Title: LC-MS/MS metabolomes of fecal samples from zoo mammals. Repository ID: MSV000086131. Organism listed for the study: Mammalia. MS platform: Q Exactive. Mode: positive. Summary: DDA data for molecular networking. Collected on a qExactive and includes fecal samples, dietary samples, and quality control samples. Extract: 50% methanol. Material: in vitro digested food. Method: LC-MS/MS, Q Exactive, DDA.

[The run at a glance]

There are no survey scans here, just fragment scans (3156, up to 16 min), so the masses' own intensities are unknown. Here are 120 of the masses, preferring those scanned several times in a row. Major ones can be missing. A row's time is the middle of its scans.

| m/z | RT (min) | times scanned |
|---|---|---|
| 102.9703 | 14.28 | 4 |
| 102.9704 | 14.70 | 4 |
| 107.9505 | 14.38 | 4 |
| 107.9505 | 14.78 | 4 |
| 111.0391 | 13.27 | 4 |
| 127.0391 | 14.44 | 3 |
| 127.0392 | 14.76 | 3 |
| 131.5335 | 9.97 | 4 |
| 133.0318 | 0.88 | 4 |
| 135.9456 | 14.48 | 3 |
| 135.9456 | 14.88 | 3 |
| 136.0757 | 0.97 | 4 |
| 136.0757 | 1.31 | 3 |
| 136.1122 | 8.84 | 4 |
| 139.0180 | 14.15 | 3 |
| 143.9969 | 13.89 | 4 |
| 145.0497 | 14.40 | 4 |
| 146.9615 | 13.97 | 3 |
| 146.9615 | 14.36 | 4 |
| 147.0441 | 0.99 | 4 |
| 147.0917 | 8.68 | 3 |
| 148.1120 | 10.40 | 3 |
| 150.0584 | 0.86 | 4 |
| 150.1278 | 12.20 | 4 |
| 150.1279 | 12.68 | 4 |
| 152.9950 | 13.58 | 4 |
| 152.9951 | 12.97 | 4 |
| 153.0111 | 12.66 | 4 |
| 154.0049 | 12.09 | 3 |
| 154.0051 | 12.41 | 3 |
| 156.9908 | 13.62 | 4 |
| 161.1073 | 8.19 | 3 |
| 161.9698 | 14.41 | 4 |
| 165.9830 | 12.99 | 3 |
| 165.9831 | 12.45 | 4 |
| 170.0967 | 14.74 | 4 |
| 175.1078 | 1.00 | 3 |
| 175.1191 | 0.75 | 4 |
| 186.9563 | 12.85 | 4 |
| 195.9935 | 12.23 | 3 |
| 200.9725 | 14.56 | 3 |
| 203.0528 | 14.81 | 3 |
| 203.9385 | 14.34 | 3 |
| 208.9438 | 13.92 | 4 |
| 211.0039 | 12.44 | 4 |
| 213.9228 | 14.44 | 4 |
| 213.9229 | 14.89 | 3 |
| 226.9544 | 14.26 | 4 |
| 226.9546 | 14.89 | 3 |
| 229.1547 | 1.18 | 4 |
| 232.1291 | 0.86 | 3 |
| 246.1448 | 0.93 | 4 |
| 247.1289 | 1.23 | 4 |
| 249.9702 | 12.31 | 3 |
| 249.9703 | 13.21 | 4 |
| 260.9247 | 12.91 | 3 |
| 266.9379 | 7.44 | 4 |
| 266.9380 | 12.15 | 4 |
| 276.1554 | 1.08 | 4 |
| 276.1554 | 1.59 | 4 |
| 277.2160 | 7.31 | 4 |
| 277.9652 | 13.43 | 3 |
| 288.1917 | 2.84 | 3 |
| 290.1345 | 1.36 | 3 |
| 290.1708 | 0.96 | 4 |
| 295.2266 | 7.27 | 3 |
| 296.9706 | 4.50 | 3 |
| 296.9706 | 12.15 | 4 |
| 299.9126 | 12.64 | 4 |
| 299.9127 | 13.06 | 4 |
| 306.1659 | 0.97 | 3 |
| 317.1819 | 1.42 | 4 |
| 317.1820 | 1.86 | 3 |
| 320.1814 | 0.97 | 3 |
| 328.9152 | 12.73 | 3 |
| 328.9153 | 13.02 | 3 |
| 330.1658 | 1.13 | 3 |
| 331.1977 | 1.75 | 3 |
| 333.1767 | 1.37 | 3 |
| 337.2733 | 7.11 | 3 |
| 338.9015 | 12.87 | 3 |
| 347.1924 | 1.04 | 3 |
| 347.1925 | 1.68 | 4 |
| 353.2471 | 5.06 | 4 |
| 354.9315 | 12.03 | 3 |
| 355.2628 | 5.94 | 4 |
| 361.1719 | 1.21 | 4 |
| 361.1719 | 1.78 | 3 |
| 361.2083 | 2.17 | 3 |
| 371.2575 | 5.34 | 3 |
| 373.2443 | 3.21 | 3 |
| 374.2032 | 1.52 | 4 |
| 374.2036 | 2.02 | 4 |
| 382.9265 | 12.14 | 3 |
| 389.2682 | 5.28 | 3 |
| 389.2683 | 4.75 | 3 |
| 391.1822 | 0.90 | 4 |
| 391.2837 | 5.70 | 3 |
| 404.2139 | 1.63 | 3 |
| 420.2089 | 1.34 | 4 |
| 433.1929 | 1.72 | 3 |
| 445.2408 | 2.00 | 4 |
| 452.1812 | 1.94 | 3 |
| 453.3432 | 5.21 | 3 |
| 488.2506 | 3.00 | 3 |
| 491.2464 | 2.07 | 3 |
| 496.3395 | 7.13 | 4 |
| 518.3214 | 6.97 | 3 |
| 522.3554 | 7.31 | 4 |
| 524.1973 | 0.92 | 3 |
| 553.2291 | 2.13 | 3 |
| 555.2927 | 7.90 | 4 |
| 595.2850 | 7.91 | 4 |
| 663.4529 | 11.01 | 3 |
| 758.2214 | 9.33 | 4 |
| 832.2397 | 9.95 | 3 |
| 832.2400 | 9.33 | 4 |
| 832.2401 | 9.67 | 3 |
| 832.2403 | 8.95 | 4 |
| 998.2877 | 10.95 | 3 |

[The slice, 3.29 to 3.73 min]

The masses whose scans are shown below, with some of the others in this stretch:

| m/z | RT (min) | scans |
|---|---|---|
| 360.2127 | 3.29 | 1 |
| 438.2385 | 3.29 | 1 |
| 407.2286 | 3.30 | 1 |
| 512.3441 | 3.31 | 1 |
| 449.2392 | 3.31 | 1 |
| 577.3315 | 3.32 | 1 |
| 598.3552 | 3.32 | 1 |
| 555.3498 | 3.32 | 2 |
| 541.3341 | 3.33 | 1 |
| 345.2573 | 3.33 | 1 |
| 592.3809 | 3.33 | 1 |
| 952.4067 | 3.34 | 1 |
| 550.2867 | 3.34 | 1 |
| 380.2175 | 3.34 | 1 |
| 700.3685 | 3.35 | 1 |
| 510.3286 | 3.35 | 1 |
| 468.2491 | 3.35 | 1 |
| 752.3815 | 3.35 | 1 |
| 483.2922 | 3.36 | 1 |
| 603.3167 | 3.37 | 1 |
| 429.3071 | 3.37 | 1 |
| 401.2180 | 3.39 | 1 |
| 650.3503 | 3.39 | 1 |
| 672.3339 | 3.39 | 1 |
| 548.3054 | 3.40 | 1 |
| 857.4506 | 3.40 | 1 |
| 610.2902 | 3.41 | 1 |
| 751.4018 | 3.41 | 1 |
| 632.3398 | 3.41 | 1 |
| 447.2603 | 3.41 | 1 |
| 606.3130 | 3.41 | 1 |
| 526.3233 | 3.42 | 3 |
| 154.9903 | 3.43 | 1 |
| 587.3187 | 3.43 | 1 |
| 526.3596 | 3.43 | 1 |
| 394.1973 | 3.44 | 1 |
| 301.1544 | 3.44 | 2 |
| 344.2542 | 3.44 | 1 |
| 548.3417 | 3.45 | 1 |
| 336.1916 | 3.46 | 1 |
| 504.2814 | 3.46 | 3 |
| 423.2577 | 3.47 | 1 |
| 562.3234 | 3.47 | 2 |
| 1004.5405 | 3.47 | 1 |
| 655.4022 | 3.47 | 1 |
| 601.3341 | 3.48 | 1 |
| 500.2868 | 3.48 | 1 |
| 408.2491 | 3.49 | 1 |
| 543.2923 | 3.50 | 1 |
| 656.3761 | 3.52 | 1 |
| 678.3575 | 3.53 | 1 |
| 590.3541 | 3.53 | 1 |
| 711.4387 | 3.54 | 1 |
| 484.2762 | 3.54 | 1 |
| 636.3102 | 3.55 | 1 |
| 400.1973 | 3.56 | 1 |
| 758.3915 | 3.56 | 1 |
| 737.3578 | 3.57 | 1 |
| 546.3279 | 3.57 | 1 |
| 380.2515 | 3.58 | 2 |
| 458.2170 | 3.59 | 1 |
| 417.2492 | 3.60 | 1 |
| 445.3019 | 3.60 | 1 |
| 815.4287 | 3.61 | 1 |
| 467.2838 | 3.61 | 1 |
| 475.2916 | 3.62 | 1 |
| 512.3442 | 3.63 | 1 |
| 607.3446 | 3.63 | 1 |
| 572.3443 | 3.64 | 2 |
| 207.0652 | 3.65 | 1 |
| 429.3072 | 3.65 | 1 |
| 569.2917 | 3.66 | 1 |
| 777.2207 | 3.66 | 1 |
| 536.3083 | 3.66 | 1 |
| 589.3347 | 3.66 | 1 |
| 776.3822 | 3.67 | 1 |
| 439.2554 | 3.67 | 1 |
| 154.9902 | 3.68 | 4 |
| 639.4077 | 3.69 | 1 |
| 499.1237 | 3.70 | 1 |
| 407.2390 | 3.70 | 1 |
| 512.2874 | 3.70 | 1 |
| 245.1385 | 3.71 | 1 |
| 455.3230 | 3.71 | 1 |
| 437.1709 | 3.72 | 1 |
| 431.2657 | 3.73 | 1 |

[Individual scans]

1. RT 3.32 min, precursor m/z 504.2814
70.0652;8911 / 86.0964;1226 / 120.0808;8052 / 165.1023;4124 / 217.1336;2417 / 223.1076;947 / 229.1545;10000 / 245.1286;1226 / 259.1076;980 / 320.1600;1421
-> Ion C25H38N5O6+, likely [M+H]+ of C25H37N5O6; structure open. Confidence 0.97.
Peak formulas, by exact mass:
  320.1600 C16H22N3O4+ (loss of C9H16N2O2)
  259.1076 C14H15N2O3+
  245.1286 C14H17N2O2+
  229.1545 C11H21N2O3+
  223.1076 C11H15N2O3+
  217.1336 C13H17N2O+
  165.1023 C9H13N2O+
  120.0808 C8H10N+
  86.0964 C5H12N+
  70.0652 C4H8N+

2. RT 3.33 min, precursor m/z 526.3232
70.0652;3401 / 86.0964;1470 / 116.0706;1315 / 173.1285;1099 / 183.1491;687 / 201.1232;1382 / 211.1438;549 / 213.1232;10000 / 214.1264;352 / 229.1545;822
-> Ion C25H44N5O7+, likely [M+H]+ of C25H43N5O7; structure open. Confidence 0.95.
Peak formulas, by exact mass:
  229.1545 C11H21N2O3+
  213.1232 C10H17N2O3+
  211.1438 C11H19N2O2+
  201.1232 C9H17N2O3+
  183.1491 C10H19N2O+
  173.1285 C8H17N2O2+
  116.0706 C5H10NO2+
  86.0964 C5H12N+
  70.0652 C4H8N+
Candidates for C25H43N5O7 [M+H]+, with the chance of each:
  CCC(C)C(NC(=O)C(CO)NC(=O)C(N)CC(C)C)C(=O)N1CCCC1C(=O)N1CCCC1C(=O)O (0.09)
  CC(C)CC(NC(=O)C(NC(=O)C(N)C(C)C)C(C)O)C(=O)N1CCCC1C(=O)N1CCCC1C(=O)O (in silico) (0.08)
  something else (0.83)

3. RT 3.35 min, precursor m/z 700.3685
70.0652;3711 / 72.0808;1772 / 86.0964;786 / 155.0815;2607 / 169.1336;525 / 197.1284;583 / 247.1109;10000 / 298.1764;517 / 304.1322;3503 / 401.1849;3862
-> Ion C31H54N7O9S+, likely [M+H]+ of C31H53N7O9S; structure open. Confidence 0.74.
Peak formulas, by exact mass:
  197.1284 C10H17N2O2+
  169.1336 C9H17N2O+
  155.0815 C7H11N2O2+
  86.0964 C5H12N+
  72.0808 C4H10N+
  70.0652 C4H8N+
Candidates for C31H53N7O9S [M+H]+, with the chance of each:
  CSCCC(NC(=O)C1CCCN1C(=O)CNC(=O)C1CCCN1C(=O)C(NC(=O)C(NC(=O)C(N)C(C)C)C(C)O)C(C)C)C(=O)O (in silico) (0.16)
  something else (0.84)

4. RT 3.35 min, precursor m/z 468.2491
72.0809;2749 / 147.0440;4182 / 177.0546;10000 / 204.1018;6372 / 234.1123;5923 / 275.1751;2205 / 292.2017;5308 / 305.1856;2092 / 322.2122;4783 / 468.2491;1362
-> Tentatively COc1cc(C=CC(=O)NCCCCN(CCCN)C(=O)C=Cc2ccc(O)cc2)ccc1O or a related isomer (C26H33N3O5, [M+H]+). Confidence 0.53.
Peak formulas, by exact mass:
  468.2491 precursor
  322.2122 C17H28N3O3+ (loss of C9H6O2)
  305.1856 C17H25N2O3+ (loss of C9H9NO2)
  292.2017 C16H26N3O2+ (loss of C10H8O3)
  275.1751 C16H23N2O2+ (loss of C10H11NO3)
  234.1123 C13H16NO3+
  204.1018 C12H14NO2+
  177.0546 C10H9O3+
  147.0440 C9H7O2+
  72.0809 C4H10N+
Candidates for C26H33N3O5 [M+H]+, with the chance of each:
  COc1cc(C=CC(=O)NCCCCN(CCCN)C(=O)C=Cc2ccc(O)cc2)ccc1O (0.12)
  COc1cc(C=CC(=O)NCCCCNCCCNC(=O)C=Cc2ccc(O)cc2)ccc1O (0.11)
  COc1cc(C=CC(=O)N(CCCCN)CCCNC(=O)C=Cc2ccc(O)cc2)ccc1O (0.10)
  COc1cc(C=CC(=O)NCCCNCCCCNC(=O)C=Cc2ccc(O)cc2)ccc1O (0.05)
  something else (0.62)

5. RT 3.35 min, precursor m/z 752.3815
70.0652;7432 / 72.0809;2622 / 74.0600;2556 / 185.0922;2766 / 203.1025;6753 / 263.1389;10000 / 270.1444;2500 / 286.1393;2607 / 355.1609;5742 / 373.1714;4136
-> Low-mass fragments fit 74.0600 C3H8NO+, 72.0809 C4H10N+, 70.0652 C4H8N+. Often a marker: 70.0652 (proline immonium); isomers are possible. Ranked ion formulas (unconfirmed): C33H58N3O16+, score 0.29.

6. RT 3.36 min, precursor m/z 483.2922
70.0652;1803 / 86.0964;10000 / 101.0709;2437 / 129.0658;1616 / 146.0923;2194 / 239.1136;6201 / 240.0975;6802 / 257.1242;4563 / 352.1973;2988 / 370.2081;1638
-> Low-mass fragments fit 146.0923 C5H12N3O2+, 129.0658 C5H9N2O2+, 101.0709 C4H9N2O+, 86.0964 C5H12N+, 70.0652 C4H8N+. Often a marker: 86.0964 (leucine or isoleucine immonium), 70.0652 (proline immonium); isomers are possible. Ranked ion formulas (unconfirmed): C22H39N6O6+, score 0.40.

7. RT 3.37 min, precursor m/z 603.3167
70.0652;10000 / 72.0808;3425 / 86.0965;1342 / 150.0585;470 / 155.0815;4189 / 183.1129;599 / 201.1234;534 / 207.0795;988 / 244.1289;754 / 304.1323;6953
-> Best ion formula, uncertain: C26H47N6O8S+. Another ion of the same compound would help confirm this. Confidence 0.54.
Peak formulas, by exact mass:
  244.1289 C10H18N3O4+
  201.1234 C9H17N2O3+
  183.1129 C9H15N2O2+
  155.0815 C7H11N2O2+
  150.0585 C5H12NO2S+
  86.0965 C5H12N+
  72.0808 C4H10N+
  70.0652 C4H8N+

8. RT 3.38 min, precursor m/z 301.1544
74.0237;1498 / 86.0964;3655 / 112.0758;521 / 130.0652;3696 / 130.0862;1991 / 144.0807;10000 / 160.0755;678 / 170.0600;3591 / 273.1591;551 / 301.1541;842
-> Composition C17H21N2O3+; not identified further. Confidence 0.99.
Peak formulas, by exact mass:
  301.1541 precursor
  273.1591 C16H21N2O2+ (loss of CO)
  170.0600 C11H8NO+ (loss of C6H13NO2)
  160.0755 C10H10NO+ (loss of C7H11NO2)
  144.0807 C10H10N+ (loss of C7H11NO3)
  130.0862 C6H12NO2+ (loss of C11H9NO)
  130.0652 C9H8N+ (loss of C8H13NO3)
  112.0758 C6H10NO+ (loss of C11H11NO2)
  86.0964 C5H12N+
  74.0237 C2H4NO2+

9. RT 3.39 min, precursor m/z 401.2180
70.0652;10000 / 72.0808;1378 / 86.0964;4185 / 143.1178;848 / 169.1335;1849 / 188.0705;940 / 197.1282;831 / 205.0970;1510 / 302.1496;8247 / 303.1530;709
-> Tentatively CC(C)C(N)C(=O)N1CCCC1C(=O)NC(Cc1c[nH]c2ccccc12)C(=O)O or a related isomer (C21H28N4O4, [M+H]+). Confidence 0.70.
Peak formulas, by exact mass:
  302.1496 C16H20N3O3+ (loss of C5H9NO)
  205.0970 C11H13N2O2+ (loss of C10H16N2O2)
  197.1282 C10H17N2O2+
  188.0705 C11H10NO2+
  169.1335 C9H17N2O+
  143.1178 C7H15N2O+
  86.0964 C5H12N+
  72.0808 C4H10N+
  70.0652 C4H8N+

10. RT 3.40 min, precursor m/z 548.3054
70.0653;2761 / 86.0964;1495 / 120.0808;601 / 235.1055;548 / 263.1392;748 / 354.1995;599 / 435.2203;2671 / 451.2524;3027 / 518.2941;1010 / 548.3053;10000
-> Appears at about the same time as scan 2, and together they fit one molecule, C25H43N5O7, as [M+H]+ there and [M+Na]+ here. Tentatively CCC(C)C(NC(=O)C(CO)NC(=O)C(N)CC(C)C)C(=O)N1CCCC1C(=O)N1CCCC1C(=O)O or a related isomer (C25H43N5O7, [M+Na]+). Confidence 0.51.
Peak formulas, by exact mass:
  548.3053 precursor
  518.2941 C24H41N5NaO6+ (loss of CH2O)
  451.2524 C20H36N4NaO6+ (loss of C5H7NO)
  435.2203 C19H32N4NaO6+ (loss of C6H11NO)
  263.1392 C14H19N2O3+
  235.1055 C10H16N2NaO3+
  120.0808 C8H10N+
  86.0964 C5H12N+
  70.0653 C4H8N+
Candidates for C25H43N5O7 [M+Na]+, with the chance of each:
  CCC(C)C(NC(=O)C(CO)NC(=O)C(N)CC(C)C)C(=O)N1CCCC1C(=O)N1CCCC1C(=O)O (0.36)
  CCC(C)C(N)C(=O)NC(CO)C(=O)NC(CC(C)C)C(=O)N1CCCC1C(=O)N1CCCC1C(=O)O (in silico) (0.04)
  CCC(C)C(N)C(=O)NC(CO)C(=O)NC(C(=O)N1CCCC1C(=O)N1CCCC1C(=O)O)C(C)CC (in silico) (0.03)
  CC(C)CC(N)C(=O)NC(CO)C(=O)NC(CC(C)C)C(=O)N1CCCC1C(=O)N1CCCC1C(=O)O (in silico) (0.03)
  something else (0.54)

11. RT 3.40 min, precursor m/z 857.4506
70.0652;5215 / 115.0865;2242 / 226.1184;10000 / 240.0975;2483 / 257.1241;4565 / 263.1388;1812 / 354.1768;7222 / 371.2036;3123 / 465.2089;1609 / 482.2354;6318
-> Low-mass fragments fit 115.0865 C5H11N2O+, 70.0652 C4H8N+. Often a marker: 70.0652 (proline immonium); isomers are possible.

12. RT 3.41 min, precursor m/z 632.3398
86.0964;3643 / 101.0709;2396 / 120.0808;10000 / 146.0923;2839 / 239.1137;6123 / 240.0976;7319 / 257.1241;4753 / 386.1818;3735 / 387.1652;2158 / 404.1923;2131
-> Best ion formula, uncertain: C30H46N7O8+. Confidence 0.80.
Peak formulas, by exact mass:
  404.1923 C19H26N5O5+
  387.1652 C19H23N4O5+
  257.1241 C10H17N4O4+
  240.0976 C10H14N3O4+
  239.1137 C10H15N4O3+
  146.0923 C5H12N3O2+
  120.0808 C8H10N+
  101.0709 C4H9N2O+
  86.0964 C5H12N+

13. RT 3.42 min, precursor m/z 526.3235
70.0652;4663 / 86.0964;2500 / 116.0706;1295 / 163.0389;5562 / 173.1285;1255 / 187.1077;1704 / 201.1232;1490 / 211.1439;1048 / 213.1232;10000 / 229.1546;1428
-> Appears at about the same time as scan 10, and the two masses fit one molecule, C25H43N5O7, as [M+Na]+ there and [M+H]+ here. So this ion is probably C25H44N5O7+.
Peak formulas, by exact mass:
  229.1546 C11H21N2O3+
  213.1232 C10H17N2O3+
  211.1439 C11H19N2O2+
  201.1232 C9H17N2O3+
  187.1077 C8H15N2O3+
  173.1285 C8H17N2O2+
  163.0389 C9H7O3+
  116.0706 C5H10NO2+
  86.0964 C5H12N+
  70.0652 C4H8N+
Candidates for C25H43N5O7 [M+H]+, with the chance of each:
  CCC(C)C(NC(=O)C(CO)NC(=O)C(N)CC(C)C)C(=O)N1CCCC1C(=O)N1CCCC1C(=O)O (0.20)
  CCC(C)C(NC(=O)C1CCCN1)C(=O)NC(CO)C(=O)NC(C(=O)N1CCCC1C(=O)O)C(C)CC (in silico) (0.03)
  something else (0.77)

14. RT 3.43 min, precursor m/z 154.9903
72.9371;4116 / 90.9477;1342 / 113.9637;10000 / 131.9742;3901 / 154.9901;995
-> Likely inorganic or metal-containing ion. Confidence 0.80.

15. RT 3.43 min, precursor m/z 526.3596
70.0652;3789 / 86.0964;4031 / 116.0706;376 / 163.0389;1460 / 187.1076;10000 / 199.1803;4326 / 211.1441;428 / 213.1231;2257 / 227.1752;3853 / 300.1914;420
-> Low-mass fragments fit 86.0964 C5H12N+, 70.0652 C4H8N+. Often a marker: 86.0964 (leucine or isoleucine immonium), 70.0652 (proline immonium); isomers are possible.

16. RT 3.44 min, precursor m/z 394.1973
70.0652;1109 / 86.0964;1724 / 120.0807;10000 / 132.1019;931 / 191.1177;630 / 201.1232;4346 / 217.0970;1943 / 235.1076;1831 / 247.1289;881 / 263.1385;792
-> Ion C19H28N3O6+, likely [M+H]+ of C19H27N3O6; structure open. Confidence 1.00. Likely class: Polypeptides.
Peak formulas, by exact mass:
  263.1385 C14H19N2O3+ (loss of C5H9NO3)
  247.1289 C10H19N2O5+ (loss of C9H9NO)
  235.1076 C12H15N2O3+ (loss of C7H13NO3)
  217.0970 C12H13N2O2+ (loss of C7H15NO4)
  201.1232 C9H17N2O3+ (loss of C10H11NO3)
  191.1177 C11H15N2O+
  132.1019 C6H14NO2+
  120.0807 C8H10N+
  86.0964 C5H12N+
  70.0652 C4H8N+
Candidates for C19H27N3O6 [M+H]+, with the chance of each:
  Phe-Asp-Ile, CCC(C)C(NC(=O)C(CC(=O)O)NC(=O)C(N)Cc1ccccc1)C(=O)O (0.19)
  Phe-Asp-Leu, CC(C)CC(NC(=O)C(CC(=O)O)NC(=O)C(N)Cc1ccccc1)C(=O)O (0.13)
  something else (0.68)

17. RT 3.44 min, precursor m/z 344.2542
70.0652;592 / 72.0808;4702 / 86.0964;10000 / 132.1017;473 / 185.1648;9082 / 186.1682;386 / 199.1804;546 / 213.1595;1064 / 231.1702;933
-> Ion C17H34N3O4+, likely [M+H]+ of C17H33N3O4; structure open. Confidence 0.99.
Peak formulas, by exact mass:
  231.1702 C11H23N2O3+ (loss of C6H11NO)
  213.1595 C11H21N2O2+ (loss of C6H13NO2)
  199.1804 C11H23N2O+ (loss of C6H11NO3)
  185.1648 C10H21N2O+ (loss of C7H13NO3)
  132.1017 C6H14NO2+
  86.0964 C5H12N+
  72.0808 C4H10N+
  70.0652 C4H8N+
Candidates for C17H33N3O4 [M+H]+, with the chance of each:
  Val-Ile-Ile, CCC(C)C(NC(=O)C(NC(=O)C(N)C(C)C)C(C)CC)C(=O)O (0.06)
  Val-Ile-Leu, CCC(C)C(NC(=O)C(N)C(C)C)C(=O)NC(CC(C)C)C(=O)O (0.04)
  Val-Leu-Ile, CCC(C)C(NC(=O)C(CC(C)C)NC(=O)C(N)C(C)C)C(=O)O (0.03)
  something else (0.87)

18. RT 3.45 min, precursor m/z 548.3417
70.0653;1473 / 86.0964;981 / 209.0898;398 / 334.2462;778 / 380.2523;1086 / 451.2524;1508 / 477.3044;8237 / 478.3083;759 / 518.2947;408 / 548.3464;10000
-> Low-mass fragments fit 86.0964 C5H12N+, 70.0653 C4H8N+. Often a marker: 70.0653 (proline immonium); isomers are possible.

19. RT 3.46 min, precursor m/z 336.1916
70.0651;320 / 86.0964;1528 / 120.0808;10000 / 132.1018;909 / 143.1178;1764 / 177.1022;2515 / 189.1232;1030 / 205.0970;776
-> Tentatively Gly-Leu-Phe, CC(C)CC(NC(=O)CN)C(=O)NC(Cc1ccccc1)C(=O)O or a related isomer (C17H25N3O4, [M+H]+). Confidence 0.52.
Peak formulas, by exact mass:
  205.0970 C11H13N2O2+ (loss of C6H13NO2)
  189.1232 C8H17N2O3+ (loss of C9H9NO)
  177.1022 C10H13N2O+ (loss of C7H13NO3)
  143.1178 C7H15N2O+ (loss of C10H11NO3)
  132.1018 C6H14NO2+
  120.0808 C8H10N+
  86.0964 C5H12N+
Candidates for C17H25N3O4 [M+H]+, with the chance of each:
  Gly-Leu-Phe, CC(C)CC(NC(=O)CN)C(=O)NC(Cc1ccccc1)C(=O)O (0.29)
  Gly-Phe-Leu, CC(C)CC(NC(=O)C(Cc1ccccc1)NC(=O)CN)C(=O)O (0.05)
  Gly-Phe-Ile, CCC(C)C(NC(=O)C(Cc1ccccc1)NC(=O)CN)C(=O)O (0.05)
  Gly-Ile-Phe, CCC(C)C(NC(=O)CN)C(=O)NC(Cc1ccccc1)C(=O)O (0.05)
  something else (0.56)

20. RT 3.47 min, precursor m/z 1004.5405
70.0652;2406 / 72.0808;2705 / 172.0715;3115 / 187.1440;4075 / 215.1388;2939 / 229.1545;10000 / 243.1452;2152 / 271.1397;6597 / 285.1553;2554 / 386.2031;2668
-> Best ion formula, uncertain: C46H74N11O14+. Confidence 0.82.
Peak formulas, by exact mass:
  271.1397 C11H19N4O4+
  243.1452 C10H19N4O3+
  229.1545 C11H21N2O3+
  215.1388 C10H19N2O3+
  187.1440 C9H19N2O2+
  172.0715 C6H10N3O3+
  72.0808 C4H10N+
  70.0652 C4H8N+

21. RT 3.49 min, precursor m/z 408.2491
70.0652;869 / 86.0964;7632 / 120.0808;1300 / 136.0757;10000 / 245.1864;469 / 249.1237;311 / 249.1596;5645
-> Tentatively Tyr-Leu-Ile, CCC(C)C(NC(=O)C(CC(C)C)NC(=O)C(N)Cc1ccc(O)cc1)C(=O)O or a related isomer (C21H33N3O5, [M+H]+). Confidence 0.52.
Peak formulas, by exact mass:
  249.1596 C14H21N2O2+ (loss of C7H13NO3)
  245.1864 C12H25N2O3+ (loss of C9H9NO2)
  136.0757 C8H10NO+
  120.0808 C8H10N+
  86.0964 C5H12N+
  70.0652 C4H8N+
Candidates for C21H33N3O5 [M+H]+, with the chance of each:
  Tyr-Leu-Leu, CC(C)CC(NC(=O)C(CC(C)C)NC(=O)C(N)Cc1ccc(O)cc1)C(=O)O (0.04)
  Tyr-Leu-Ile, CCC(C)C(NC(=O)C(CC(C)C)NC(=O)C(N)Cc1ccc(O)cc1)C(=O)O (0.04)
  Neurotensin 11-13, CCC(C)C(NC(=O)C(N)Cc1ccc(O)cc1)C(=O)NC(CC(C)C)C(=O)O (0.03)
  Leu-Tyr-Ile, CCC(C)C(NC(=O)C(Cc1ccc(O)cc1)NC(=O)C(N)CC(C)C)C(=O)O (0.03)
  something else (0.86)

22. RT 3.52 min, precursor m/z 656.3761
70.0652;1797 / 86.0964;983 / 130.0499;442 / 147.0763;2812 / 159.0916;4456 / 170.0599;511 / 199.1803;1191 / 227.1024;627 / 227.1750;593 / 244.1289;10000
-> Tentatively CCC(C)C(N)C(=O)NC(CC(C)C)C(=O)NC(Cc1c[nH]c2ccccc12)C(=O)N1CCCC1C(=O)NC(CCC(N)=O)C(=O)O or a related isomer (C33H49N7O7, [M+H]+). Confidence 0.52.
Peak formulas, by exact mass:
  244.1289 C10H18N3O4+
  227.1750 C12H23N2O2+
  227.1024 C10H15N2O4+
  199.1803 C11H23N2O+
  170.0599 C11H8NO+
  159.0916 C10H11N2+
  147.0763 C5H11N2O3+
  130.0499 C5H8NO3+
  86.0964 C5H12N+
  70.0652 C4H8N+
Candidates for C33H49N7O7 [M+H]+, with the chance of each:
  CCC(C)C(N)C(=O)NC(CC(C)C)C(=O)NC(Cc1c[nH]c2ccccc12)C(=O)N1CCCC1C(=O)NC(CCC(N)=O)C(=O)O (0.20)
  CCC(C)C(N)C(=O)NC(C(=O)NC(Cc1c[nH]c2ccccc12)C(=O)N1CCCC1C(=O)NC(CCC(N)=O)C(=O)O)C(C)CC (in silico) (0.03)
  something else (0.77)

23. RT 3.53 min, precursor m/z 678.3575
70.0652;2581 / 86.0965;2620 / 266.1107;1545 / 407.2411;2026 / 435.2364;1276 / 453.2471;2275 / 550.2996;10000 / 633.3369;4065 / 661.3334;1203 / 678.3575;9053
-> Appears at about the same time as scan 22, and the two masses fit one molecule, C33H49N7O7, as [M+H]+ there and [M+Na]+ here. Tentatively CCC(C)C(N)C(=O)NC(CC(C)C)C(=O)NC(Cc1c[nH]c2ccccc12)C(=O)N1CCCC1C(=O)NC(CCC(N)=O)C(=O)O or a related isomer (C33H49N7O7, [M+Na]+). Confidence 0.52. Likely class: Polypeptides. Another ion of the same compound would help confirm this.
Peak formulas, by exact mass:
  678.3575 precursor
  661.3334 C33H46N6NaO7+ (loss of NH3)
  633.3369 C32H46N6NaO6+ (loss of CH3NO)
  266.1107 C10H17N3NaO4+
  86.0965 C5H12N+
  70.0652 C4H8N+

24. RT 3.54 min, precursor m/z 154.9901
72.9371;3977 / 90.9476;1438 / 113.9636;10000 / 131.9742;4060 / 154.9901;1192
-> Likely inorganic or metal-containing ion. Confidence 0.80.

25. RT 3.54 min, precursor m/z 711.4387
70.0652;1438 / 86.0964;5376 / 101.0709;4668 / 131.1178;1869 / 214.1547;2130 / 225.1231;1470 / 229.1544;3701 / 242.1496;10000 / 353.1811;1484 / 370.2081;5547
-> Low-mass fragments fit 131.1178 C6H15N2O+, 101.0709 C4H9N2O+, 86.0964 C5H12N+, 70.0652 C4H8N+. Often a marker: 86.0964 (leucine or isoleucine immonium); isomers are possible.

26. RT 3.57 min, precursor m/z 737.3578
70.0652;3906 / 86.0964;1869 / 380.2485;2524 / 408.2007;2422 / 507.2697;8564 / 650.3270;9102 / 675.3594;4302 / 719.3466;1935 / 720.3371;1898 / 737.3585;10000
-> Ion C34H50N8NaO9+, likely [M+Na]+ of C34H50N8O9; structure open. Confidence 0.86. Likely class: Polypeptides. Another ion of the same compound would help confirm this.
Peak formulas, by exact mass:
  737.3585 precursor
  719.3466 C34H48N8NaO8+ (loss of H2O)
  675.3594 C33H48N8NaO6+ (loss of CH2O3)
  650.3270 C31H45N7NaO7+ (loss of C3H5NO2)
  86.0964 C5H12N+
  70.0652 C4H8N+

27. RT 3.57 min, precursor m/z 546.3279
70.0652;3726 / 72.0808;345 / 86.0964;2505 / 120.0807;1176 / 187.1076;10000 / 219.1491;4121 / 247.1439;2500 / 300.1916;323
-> Ion C28H44N5O6+, likely [M+H]+ of C28H43N5O6; structure open. Confidence 0.89.
Peak formulas, by exact mass:
  247.1439 C14H19N2O2+
  219.1491 C13H19N2O+
  187.1076 C8H15N2O3+
  120.0807 C8H10N+
  86.0964 C5H12N+
  70.0652 C4H8N+

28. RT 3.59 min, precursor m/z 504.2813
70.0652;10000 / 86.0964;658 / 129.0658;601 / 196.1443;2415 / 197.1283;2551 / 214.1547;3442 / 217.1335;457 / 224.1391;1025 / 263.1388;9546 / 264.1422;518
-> Best ion formula, uncertain: C25H38N5O6+. Confidence 0.89.
Peak formulas, by exact mass:
  263.1388 C14H19N2O3+
  224.1391 C11H18N3O2+
  217.1335 C13H17N2O+
  214.1547 C10H20N3O2+
  197.1283 C10H17N2O2+
  196.1443 C10H18N3O+
  129.0658 C5H9N2O2+
  86.0964 C5H12N+
  70.0652 C4H8N+

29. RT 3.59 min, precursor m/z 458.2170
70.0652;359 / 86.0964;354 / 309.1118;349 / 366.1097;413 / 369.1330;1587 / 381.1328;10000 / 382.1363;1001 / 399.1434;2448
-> Precursor loses C3H9N to 399.1434. Ranked ion formulas (unconfirmed): C25H32NO7+, score 0.72. Under C25H32NO7+: assigned ions: 399.1434 C22H23O7+, 381.1328 C22H21O6+, 369.1330 C21H21O6+.

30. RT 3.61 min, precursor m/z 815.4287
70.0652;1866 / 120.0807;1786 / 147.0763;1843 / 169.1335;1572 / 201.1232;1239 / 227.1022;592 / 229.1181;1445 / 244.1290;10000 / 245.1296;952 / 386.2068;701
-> Low-mass fragments fit 169.1335 C9H17N2O+, 147.0763 C5H11N2O3+, 120.0807 C8H10N+, 70.0652 C4H8N+. Often a marker: 120.0807 (phenylalanine immonium), 70.0652 (proline immonium); isomers are possible.

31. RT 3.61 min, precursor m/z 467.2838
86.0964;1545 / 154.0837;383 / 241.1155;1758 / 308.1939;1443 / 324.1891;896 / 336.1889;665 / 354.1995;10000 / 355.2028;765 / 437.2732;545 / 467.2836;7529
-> Best ion formula, uncertain: C21H40N4NaO6+. Confidence 0.51.
Peak formulas, by exact mass:
  467.2836 precursor
  437.2732 C20H38N4NaO5+ (loss of CH2O)
  354.1995 C15H29N3NaO5+ (loss of C6H11NO)
  336.1889 C15H27N3NaO4+ (loss of C6H13NO2)
  324.1891 C14H27N3NaO4+ (loss of C7H13NO2)
  308.1939 C14H27N3NaO3+ (loss of C7H13NO3)
  241.1155 C9H18N2NaO4+
  86.0964 C5H12N+

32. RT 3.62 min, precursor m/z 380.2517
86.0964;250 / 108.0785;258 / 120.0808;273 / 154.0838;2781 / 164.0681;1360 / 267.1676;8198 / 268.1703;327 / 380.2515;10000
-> Ion C18H35N3NaO4+, likely [M+Na]+ of C18H35N3O4; structure open. Confidence 0.89.
Peak formulas, by exact mass:
  380.2515 precursor
  267.1676 C12H24N2NaO3+ (loss of C6H11NO)
  164.0681 C7H11NNaO2+
  154.0838 C6H13NNaO2+

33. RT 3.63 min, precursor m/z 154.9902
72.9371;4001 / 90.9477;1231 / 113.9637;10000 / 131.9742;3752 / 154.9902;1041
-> Likely inorganic or metal-containing ion. Confidence 0.80.

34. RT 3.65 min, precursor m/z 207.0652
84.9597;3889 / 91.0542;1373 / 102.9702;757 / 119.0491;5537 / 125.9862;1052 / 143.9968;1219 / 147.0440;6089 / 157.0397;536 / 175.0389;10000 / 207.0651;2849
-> [M+H-H2O]+ of C11H12O5; best candidate, uncertain: Sinapic acid, COc1cc(C=CC(=O)O)cc(OC)c1O. Confidence 0.54.
Peak formulas, by exact mass:
  207.0651 precursor
  175.0389 C10H7O3+ (loss of CH4O)
  147.0440 C9H7O2+ (loss of C2H4O2)
  119.0491 C8H7O+ (loss of C3H4O3)
  91.0542 C7H7+ (loss of C4H4O4)
Candidates for C11H12O5 [M+H-H2O]+, with the chance of each:
  Sinapic acid, COc1cc(C=CC(=O)O)cc(OC)c1O (0.54)
  something else (0.46)

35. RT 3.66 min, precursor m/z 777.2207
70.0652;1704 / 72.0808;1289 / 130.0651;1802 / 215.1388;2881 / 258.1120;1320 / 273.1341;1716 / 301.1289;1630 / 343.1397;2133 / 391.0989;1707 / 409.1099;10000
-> Low-mass fragments fit 130.0651 C9H8N+, 72.0808 C4H10N+, 70.0652 C4H8N+. Often a marker: 130.0651 (indole methylene), 70.0652 (proline immonium); isomers are possible.

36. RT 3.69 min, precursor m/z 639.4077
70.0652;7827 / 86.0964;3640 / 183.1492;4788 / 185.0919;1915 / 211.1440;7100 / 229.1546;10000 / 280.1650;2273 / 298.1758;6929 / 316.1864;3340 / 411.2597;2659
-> Ion C31H55N6O8+, likely [M+H]+ of C31H54N6O8; structure open. Confidence 0.89.
Peak formulas, by exact mass:
  411.2597 C20H35N4O5+
  316.1864 C14H26N3O5+
  298.1758 C14H24N3O4+
  280.1650 C14H22N3O3+
  229.1546 C11H21N2O3+
  211.1440 C11H19N2O2+
  185.0919 C8H13N2O3+
  183.1492 C10H19N2O+
  86.0964 C5H12N+
  70.0652 C4H8N+

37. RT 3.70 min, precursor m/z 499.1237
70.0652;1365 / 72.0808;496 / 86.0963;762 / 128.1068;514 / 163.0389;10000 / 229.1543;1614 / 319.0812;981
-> Low-mass fragments fit 128.1068 C7H14NO+, 86.0963 C5H12N+, 70.0652 C4H8N+.

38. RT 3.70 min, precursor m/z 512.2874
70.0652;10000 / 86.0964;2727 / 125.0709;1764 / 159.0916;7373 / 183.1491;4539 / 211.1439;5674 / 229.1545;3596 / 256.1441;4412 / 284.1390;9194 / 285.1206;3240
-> Low-mass fragments fit 159.0916 C10H11N2+, 125.0709 C6H9N2O+, 86.0964 C5H12N+, 70.0652 C4H8N+. Often a marker: 159.0916 (tryptophan immonium), 86.0964 (leucine or isoleucine immonium), 70.0652 (proline immonium); isomers are possible. Ranked ion formulas (unconfirmed): C27H38N5O5+, score 0.09.

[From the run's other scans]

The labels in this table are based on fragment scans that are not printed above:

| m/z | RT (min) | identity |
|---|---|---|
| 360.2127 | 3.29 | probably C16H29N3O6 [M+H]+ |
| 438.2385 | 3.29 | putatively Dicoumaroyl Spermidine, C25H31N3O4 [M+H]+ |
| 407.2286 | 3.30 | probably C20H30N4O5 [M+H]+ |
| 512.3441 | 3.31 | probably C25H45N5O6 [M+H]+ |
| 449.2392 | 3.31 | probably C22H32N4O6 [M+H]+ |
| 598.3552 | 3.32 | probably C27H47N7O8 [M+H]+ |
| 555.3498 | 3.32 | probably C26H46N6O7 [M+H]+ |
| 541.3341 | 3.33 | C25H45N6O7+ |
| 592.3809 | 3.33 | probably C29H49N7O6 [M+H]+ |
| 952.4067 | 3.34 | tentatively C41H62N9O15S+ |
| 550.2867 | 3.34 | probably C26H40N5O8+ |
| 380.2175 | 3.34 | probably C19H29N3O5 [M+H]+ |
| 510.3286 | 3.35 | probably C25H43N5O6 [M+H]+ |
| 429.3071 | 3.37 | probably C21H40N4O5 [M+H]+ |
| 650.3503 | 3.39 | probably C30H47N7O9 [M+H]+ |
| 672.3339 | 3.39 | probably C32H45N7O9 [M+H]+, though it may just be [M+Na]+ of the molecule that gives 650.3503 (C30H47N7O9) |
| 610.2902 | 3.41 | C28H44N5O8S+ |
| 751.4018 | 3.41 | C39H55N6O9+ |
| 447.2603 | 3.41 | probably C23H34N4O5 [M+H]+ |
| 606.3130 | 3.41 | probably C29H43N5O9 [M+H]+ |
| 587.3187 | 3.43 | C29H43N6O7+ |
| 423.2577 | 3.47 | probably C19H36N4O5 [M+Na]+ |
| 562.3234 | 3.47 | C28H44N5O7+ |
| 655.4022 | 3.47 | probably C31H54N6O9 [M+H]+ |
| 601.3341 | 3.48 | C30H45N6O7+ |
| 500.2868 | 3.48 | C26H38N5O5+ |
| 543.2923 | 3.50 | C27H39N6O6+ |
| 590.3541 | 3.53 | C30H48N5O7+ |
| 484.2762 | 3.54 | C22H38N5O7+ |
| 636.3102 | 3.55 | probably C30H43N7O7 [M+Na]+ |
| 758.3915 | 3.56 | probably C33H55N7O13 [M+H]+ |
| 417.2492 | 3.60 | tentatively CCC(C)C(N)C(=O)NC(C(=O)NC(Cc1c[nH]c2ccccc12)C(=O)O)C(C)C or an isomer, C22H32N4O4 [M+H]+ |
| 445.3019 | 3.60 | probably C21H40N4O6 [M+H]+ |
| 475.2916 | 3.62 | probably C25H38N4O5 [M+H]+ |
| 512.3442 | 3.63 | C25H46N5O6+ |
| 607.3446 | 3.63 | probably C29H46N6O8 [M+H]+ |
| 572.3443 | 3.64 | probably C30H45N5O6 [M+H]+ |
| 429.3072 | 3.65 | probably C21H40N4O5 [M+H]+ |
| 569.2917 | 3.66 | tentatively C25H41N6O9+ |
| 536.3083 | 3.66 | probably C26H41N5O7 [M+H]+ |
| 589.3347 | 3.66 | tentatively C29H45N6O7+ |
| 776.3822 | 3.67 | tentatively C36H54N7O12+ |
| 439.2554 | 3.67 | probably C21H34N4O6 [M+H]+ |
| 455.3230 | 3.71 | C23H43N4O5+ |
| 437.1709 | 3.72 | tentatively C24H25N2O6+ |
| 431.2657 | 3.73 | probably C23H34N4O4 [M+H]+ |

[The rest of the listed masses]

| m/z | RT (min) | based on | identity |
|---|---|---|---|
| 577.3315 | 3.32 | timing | probably [M+Na]+ of the molecule that gives 555.3498 (C26H46N6O7) |
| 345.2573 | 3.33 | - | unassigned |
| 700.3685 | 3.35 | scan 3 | probably C31H53N7O9S [M+H]+ |
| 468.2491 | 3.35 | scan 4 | tentatively COc1cc(C=CC(=O)NCCCCN(CCCN)C(=O)C=Cc2ccc(O)cc2)ccc1O or an isomer, C26H33N3O5 [M+H]+ |
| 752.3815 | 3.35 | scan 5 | unassigned |
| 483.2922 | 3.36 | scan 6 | unassigned |
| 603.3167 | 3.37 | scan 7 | tentatively C26H47N6O8S+ |
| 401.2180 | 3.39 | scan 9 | tentatively CC(C)C(N)C(=O)N1CCCC1C(=O)NC(Cc1c[nH]c2ccccc12)C(=O)O or an isomer, C21H28N4O4 [M+H]+ |
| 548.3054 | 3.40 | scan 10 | tentatively CCC(C)C(NC(=O)C(CO)NC(=O)C(N)CC(C)C)C(=O)N1CCCC1C(=O)N1CCCC1C(=O)O or an isomer, C25H43N5O7 [M+Na]+ |
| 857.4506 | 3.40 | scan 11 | unassigned |
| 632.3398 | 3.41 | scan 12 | tentatively C30H46N7O8+ |
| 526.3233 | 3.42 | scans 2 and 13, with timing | probably [M+H]+ of the molecule that gives 548.3054 (C25H43N5O7) |
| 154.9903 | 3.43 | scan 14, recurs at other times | probably an inorganic or metal-containing ion (perhaps background, or a peak's tail) |
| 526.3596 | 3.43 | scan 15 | unassigned |
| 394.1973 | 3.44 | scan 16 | probably C19H27N3O6 [M+H]+ |
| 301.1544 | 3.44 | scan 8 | C17H21N2O3+ |
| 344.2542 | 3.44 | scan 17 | probably C17H33N3O4 [M+H]+ |
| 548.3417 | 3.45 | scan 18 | unassigned |
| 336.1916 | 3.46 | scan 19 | tentatively Gly-Leu-Phe or an isomer, C17H25N3O4 [M+H]+ |
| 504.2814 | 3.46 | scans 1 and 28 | probably C25H37N5O6 [M+H]+ |
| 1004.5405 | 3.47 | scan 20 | tentatively C46H74N11O14+ |
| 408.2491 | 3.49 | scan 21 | tentatively Tyr-Leu-Ile or an isomer, C21H33N3O5 [M+H]+ |
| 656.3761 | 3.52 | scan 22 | tentatively CCC(C)C(N)C(=O)NC(CC(C)C)C(=O)NC(Cc1c[nH]c2ccccc12)C(=O)N1CCCC1C(=O)NC(CCC(N)=O)C(=O)O or an isomer, C33H49N7O7 [M+H]+ |
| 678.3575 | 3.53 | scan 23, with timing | probably [M+Na]+ of the molecule that gives 656.3761 (C33H49N7O7) |
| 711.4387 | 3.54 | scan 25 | unassigned |
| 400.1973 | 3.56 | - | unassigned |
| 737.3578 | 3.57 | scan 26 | probably C34H50N8O9 [M+Na]+ |
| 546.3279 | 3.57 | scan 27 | probably C28H43N5O6 [M+H]+ |
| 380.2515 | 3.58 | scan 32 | probably C18H35N3O4 [M+Na]+ |
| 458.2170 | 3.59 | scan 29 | unassigned |
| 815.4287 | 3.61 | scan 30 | unassigned |
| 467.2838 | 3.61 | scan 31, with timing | probably [M+Na]+ of the molecule that gives 445.3019 (C21H40N4O6) |
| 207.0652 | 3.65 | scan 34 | tentatively Sinapic acid, C11H12O5 [M+H-H2O]+ |
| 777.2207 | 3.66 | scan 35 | unassigned |
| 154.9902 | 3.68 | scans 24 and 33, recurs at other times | probably an inorganic or metal-containing ion (perhaps background, or a peak's tail) |
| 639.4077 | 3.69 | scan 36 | probably C31H54N6O8 [M+H]+ |
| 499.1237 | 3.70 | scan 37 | unassigned |
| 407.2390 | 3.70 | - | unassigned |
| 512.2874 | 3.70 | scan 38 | unassigned |
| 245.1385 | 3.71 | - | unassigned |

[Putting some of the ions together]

- At 3.32 min, 2 masses probably come from one molecule, C26H46N6O7: 555.3498 [M+H]+ and 577.3315 [M+Na]+.
- At 3.40 min, 2 masses probably come from one molecule, tentatively CCC(C)C(NC(=O)C(CO)NC(=O)C(N)CC(C)C)C(=O)N1CCCC1C(=O)N1CCCC1C(=O)O or an isomer (C25H43N5O7): 548.3054 [M+Na]+ and 526.3233 [M+H]+.
- At 3.52 min, 2 masses probably come from one molecule, tentatively CCC(C)C(N)C(=O)NC(CC(C)C)C(=O)NC(Cc1c[nH]c2ccccc12)C(=O)N1CCCC1C(=O)NC(CCC(N)=O)C(=O)O or an isomer (C33H49N7O7): 656.3761 [M+H]+ and 678.3575 [M+Na]+.
- At 3.60 min, 2 masses probably come from one molecule, C21H40N4O6: 445.3019 [M+H]+ and 467.2838 [M+Na]+.